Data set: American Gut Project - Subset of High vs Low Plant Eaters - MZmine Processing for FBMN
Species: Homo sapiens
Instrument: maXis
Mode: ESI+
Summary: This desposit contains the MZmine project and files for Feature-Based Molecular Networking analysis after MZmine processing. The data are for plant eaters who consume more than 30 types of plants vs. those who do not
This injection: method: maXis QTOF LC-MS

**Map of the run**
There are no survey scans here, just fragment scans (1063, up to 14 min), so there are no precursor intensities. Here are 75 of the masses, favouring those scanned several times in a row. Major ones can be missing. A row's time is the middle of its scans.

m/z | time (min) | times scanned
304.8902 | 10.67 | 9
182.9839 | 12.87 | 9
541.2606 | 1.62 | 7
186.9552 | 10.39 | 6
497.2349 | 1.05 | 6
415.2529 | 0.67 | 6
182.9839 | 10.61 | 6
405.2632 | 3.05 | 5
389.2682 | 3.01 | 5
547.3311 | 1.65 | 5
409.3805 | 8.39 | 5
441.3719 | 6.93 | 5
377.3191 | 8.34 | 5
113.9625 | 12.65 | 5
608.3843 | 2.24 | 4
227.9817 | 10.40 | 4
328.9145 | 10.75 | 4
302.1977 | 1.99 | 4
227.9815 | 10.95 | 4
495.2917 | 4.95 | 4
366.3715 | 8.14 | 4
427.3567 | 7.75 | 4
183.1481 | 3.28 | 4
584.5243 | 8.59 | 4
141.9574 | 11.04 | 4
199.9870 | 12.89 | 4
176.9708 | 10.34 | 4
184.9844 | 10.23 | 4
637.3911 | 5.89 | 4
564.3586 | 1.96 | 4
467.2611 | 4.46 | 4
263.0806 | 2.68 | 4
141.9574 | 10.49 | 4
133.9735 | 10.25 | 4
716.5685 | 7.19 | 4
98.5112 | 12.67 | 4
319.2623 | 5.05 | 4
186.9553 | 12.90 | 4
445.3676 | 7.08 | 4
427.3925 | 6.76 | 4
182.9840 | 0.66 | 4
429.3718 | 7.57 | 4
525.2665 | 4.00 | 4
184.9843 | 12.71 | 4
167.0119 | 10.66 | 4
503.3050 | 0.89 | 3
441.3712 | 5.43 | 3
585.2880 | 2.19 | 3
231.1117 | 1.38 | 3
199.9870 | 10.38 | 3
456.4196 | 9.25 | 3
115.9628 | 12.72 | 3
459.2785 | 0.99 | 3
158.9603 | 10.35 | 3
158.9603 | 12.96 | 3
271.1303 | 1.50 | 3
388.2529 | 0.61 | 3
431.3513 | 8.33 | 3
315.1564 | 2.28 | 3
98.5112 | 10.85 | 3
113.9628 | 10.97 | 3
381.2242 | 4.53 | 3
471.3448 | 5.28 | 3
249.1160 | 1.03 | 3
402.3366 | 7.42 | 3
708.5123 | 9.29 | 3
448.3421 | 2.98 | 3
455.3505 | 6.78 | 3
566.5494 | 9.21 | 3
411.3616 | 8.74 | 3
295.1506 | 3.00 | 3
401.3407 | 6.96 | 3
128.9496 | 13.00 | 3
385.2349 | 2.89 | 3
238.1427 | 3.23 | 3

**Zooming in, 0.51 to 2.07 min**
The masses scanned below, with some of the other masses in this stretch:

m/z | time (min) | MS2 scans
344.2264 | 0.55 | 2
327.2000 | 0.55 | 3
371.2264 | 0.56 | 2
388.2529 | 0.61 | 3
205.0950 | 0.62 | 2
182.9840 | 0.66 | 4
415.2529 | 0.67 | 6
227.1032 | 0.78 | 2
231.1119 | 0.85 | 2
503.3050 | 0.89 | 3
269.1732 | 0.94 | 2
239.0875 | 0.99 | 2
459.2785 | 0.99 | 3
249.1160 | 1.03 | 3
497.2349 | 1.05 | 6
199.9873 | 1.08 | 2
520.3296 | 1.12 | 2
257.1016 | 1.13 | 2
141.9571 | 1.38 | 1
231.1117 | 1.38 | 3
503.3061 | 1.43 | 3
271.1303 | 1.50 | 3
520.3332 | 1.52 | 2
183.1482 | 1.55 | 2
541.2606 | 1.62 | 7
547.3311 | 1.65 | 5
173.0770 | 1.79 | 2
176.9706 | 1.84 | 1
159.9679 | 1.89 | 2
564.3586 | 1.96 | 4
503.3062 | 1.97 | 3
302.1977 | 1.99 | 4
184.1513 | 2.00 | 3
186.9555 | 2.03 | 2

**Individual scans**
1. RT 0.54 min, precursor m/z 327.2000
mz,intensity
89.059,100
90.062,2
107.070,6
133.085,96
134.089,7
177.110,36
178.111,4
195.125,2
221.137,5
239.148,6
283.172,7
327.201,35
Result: Composition C14H31O8+; not identified further. Class: Organooxygen compounds.
Fragment ions:
  327.201: C14H31O8+ precursor
  283.172: C12H27O7+ loss of C2H4O
  239.148: C10H23O6+ loss of C4H8O2
  221.137: C10H21O5+
  177.110: C8H17O4+
  133.085: C6H13O3+
  107.070: C4H11O3+
  89.059: C4H9O2+

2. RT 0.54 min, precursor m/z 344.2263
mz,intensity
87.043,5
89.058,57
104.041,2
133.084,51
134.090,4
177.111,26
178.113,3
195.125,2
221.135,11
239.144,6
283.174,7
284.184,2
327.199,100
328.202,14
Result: heptaethylene glycol, OCCOCCOCCOCCOCCOCCOCCO or a close isomer (C14H30O8, [M+NH4]+). Class: Organooxygen compounds.
Candidates for C14H30O8 [M+NH4]+, with the chance of each:
  heptaethylene glycol, OCCOCCOCCOCCOCCOCCOCCO 47%
  not listed 53%
Fragment ions:
  327.199: C14H31O8+ loss of NH3
  283.174: C12H27O7+ loss of C2H7NO
  177.111: C8H17O4+
  133.084: C6H13O3+
  89.058: C4H9O2+
  87.043: C4H7O2+

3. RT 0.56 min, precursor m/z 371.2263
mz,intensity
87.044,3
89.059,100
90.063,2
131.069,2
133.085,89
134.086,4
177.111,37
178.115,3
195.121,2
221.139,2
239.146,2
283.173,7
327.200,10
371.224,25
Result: Composition C16H35O9+; not identified further. Class: Organooxygen compounds.
Fragment ions:
  371.224: C16H35O9+ precursor
  327.200: C14H31O8+ loss of C2H4O
  283.173: C12H27O7+ loss of C4H8O2
  177.111: C8H17O4+
  133.085: C6H13O3+
  89.059: C4H9O2+

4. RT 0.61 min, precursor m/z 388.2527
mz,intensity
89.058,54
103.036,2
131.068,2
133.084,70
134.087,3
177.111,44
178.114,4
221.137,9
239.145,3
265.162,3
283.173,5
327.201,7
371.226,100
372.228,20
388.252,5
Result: C16H34O9, seen as [M+NH4]+; assigned to Octaethylene glycol, OCCOCCOCCOCCOCCOCCOCCOCCO. Class: Organooxygen compounds.
Candidates for C16H34O9 [M+NH4]+, with the chance of each:
  Octaethylene glycol, OCCOCCOCCOCCOCCOCCOCCOCCO 91%
  not listed 9%
Fragment ions:
  388.252: C16H38NO9+ precursor
  371.226: C16H35O9+ loss of NH3
  327.201: C14H31O8+ (*OCCOCCOCCOCCOCCOCCOCCO)
  283.173: C12H27O7+ (*OCCOCCOCCOCCOCCOCCO)
  177.111: C8H17O4+ (*CCOCCOCCOCCO)
  133.084: C6H13O3+ (*CCOCCOCCO)
  89.058: C4H9O2+ (*CCOCCO)

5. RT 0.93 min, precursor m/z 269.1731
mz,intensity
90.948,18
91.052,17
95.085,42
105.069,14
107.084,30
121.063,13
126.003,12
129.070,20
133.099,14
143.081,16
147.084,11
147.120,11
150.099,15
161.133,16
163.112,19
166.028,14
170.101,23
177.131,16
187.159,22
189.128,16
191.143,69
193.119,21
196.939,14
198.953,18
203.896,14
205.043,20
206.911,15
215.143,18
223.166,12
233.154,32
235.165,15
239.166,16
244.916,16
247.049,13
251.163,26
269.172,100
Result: Composition C15H25O4+; not identified further.

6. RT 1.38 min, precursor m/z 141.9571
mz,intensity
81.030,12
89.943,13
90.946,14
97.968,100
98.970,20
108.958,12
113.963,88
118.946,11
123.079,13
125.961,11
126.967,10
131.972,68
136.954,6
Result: Reads as inorganic or metal-containing ion.

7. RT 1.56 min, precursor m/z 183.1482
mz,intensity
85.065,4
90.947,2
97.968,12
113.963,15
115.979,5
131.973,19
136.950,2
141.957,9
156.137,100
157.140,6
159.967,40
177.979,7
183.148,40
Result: Likely formula C10H18N2O ([M+H]+, ion C10H19N2O+).
Fragment ions:
  183.148: C10H19N2O+ precursor
  156.137: C9H18NO+ loss of HCN
  85.065: C5H9O+ loss of C5H10N2

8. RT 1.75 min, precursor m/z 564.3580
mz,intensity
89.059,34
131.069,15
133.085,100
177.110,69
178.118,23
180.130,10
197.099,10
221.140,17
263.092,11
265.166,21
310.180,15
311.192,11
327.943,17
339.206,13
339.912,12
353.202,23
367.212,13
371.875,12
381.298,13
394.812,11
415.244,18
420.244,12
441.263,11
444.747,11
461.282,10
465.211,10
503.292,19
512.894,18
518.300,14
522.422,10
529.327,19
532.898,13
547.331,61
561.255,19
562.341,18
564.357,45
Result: Composition C24H54NO13+; not identified further. Class: Organooxygen compounds.
Fragment ions:
  564.357: C24H54NO13+ precursor
  547.331: C24H51O13+ loss of NH3
  381.298: C23H41O4+
  310.180: C20H24NO2+
  197.099: C7H17O6+
  177.110: C8H17O4+
  133.085: C6H13O3+
  131.069: C6H11O3+
  89.059: C4H9O2+

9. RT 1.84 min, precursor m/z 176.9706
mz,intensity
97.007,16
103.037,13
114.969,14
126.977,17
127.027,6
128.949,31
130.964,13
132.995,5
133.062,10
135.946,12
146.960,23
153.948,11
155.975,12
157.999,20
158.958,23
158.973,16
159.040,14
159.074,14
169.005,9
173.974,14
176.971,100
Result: Best ion formula, uncertain: CH7O6P2+.

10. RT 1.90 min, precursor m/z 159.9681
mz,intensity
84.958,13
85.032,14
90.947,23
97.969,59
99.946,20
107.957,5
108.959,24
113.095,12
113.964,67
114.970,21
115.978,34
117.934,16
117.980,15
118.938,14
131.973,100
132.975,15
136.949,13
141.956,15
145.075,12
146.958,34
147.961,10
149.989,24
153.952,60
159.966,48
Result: Reads as inorganic or metal-containing ion.

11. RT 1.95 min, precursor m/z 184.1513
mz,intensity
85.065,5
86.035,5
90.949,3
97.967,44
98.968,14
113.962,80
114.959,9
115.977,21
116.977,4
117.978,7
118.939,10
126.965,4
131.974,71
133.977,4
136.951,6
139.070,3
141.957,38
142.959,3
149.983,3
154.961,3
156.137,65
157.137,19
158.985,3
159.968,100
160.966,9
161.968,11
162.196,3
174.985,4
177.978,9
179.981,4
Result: Reads as inorganic or metal-containing ion.

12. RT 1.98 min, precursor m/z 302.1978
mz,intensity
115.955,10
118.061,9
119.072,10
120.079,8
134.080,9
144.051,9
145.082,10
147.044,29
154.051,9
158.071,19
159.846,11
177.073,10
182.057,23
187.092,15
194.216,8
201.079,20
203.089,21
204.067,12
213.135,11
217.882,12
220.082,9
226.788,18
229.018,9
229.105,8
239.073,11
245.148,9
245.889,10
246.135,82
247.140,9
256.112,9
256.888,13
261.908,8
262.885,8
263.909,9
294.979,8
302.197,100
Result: Neutral losses: C4H8 to 246.135. Small ions: 134.080 C5H12NO3+. No confident formula. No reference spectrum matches.

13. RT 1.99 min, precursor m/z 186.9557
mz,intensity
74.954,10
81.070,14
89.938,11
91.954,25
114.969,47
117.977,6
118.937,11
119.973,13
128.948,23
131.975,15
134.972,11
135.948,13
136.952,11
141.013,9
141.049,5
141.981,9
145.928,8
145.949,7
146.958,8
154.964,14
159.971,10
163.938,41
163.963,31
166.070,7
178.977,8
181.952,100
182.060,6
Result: Reads as inorganic or metal-containing ion.

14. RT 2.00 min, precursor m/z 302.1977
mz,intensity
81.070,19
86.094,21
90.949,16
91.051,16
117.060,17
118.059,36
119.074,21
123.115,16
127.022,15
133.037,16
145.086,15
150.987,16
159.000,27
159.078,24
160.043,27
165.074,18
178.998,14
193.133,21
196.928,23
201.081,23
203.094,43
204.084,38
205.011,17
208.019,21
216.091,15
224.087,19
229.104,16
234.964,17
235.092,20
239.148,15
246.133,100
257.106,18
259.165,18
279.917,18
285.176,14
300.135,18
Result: Neutral losses: C4H8 to 246.133. Small ions: 81.070 C6H9+. No confident formula. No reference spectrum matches.

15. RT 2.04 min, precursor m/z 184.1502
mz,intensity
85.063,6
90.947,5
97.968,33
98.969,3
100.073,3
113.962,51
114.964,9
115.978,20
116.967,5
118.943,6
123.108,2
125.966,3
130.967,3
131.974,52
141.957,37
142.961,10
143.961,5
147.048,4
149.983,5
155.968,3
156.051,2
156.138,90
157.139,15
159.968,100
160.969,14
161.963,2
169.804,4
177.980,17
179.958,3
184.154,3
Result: Reads as inorganic or metal-containing ion.

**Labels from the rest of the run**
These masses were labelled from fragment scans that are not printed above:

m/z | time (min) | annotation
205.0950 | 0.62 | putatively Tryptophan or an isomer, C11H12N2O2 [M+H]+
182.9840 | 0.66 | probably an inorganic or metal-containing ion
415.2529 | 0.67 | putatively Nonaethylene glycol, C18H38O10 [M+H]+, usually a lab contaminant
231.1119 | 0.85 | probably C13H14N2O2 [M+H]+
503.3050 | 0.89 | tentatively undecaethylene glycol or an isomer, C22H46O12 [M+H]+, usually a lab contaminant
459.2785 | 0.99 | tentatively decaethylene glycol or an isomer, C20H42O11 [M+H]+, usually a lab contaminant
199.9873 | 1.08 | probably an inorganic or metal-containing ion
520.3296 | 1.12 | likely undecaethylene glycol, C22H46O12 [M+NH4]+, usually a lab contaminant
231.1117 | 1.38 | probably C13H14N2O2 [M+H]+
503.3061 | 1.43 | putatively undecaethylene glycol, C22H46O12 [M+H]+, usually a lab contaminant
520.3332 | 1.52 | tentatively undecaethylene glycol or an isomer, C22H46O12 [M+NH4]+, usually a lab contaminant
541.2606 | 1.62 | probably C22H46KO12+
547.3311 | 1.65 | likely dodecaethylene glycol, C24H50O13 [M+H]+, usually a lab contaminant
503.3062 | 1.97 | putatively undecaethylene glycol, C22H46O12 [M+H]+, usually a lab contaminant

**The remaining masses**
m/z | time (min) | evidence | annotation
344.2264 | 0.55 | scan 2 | heptaethylene glycol or an isomer, C14H30O8 [M+NH4]+, usually a lab contaminant
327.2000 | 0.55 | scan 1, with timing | probably [M+H]+ of the molecule that gives 344.2264 (heptaethylene glycol or an isomer), usually a lab contaminant
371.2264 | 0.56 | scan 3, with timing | probably [M+H]+ of the molecule that gives 388.2529 (Octaethylene glycol), usually a lab contaminant
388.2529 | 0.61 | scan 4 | Octaethylene glycol, C16H34O9 [M+NH4]+, usually a lab contaminant
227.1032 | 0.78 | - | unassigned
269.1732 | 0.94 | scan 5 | probably C15H25O4+
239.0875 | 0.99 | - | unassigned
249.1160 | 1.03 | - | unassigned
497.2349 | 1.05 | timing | probably [M+K]+ of the molecule that gives 459.2785 (tentatively decaethylene glycol or an isomer), usually a lab contaminant
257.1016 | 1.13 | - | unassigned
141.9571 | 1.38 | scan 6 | probably an inorganic or metal-containing ion
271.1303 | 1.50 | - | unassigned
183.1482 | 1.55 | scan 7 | probably C10H18N2O [M+H]+
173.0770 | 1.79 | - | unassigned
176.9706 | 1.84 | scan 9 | tentatively CH7O6P2+
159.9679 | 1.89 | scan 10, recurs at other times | probably an inorganic or metal-containing ion (perhaps background, or a peak's tail)
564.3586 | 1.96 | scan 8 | C24H54NO13+
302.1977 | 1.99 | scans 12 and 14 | unassigned
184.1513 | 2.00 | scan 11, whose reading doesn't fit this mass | unassigned
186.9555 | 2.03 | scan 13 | probably an inorganic or metal-containing ion

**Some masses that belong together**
- At 0.55 min, 2 masses probably come from one molecule, heptaethylene glycol or an isomer (C14H30O8), usually a lab contaminant: 344.2264 [M+NH4]+ and 327.2000 [M+H]+.
- At 0.61 min, 2 masses probably come from one molecule, Octaethylene glycol (C16H34O9), usually a lab contaminant: 388.2529 [M+NH4]+ and 371.2264 [M+H]+.
- At 0.99 min, 2 masses probably come from one molecule, tentatively decaethylene glycol or an isomer (C20H42O11), usually a lab contaminant: 459.2785 [M+H]+ and 497.2349 [M+K]+.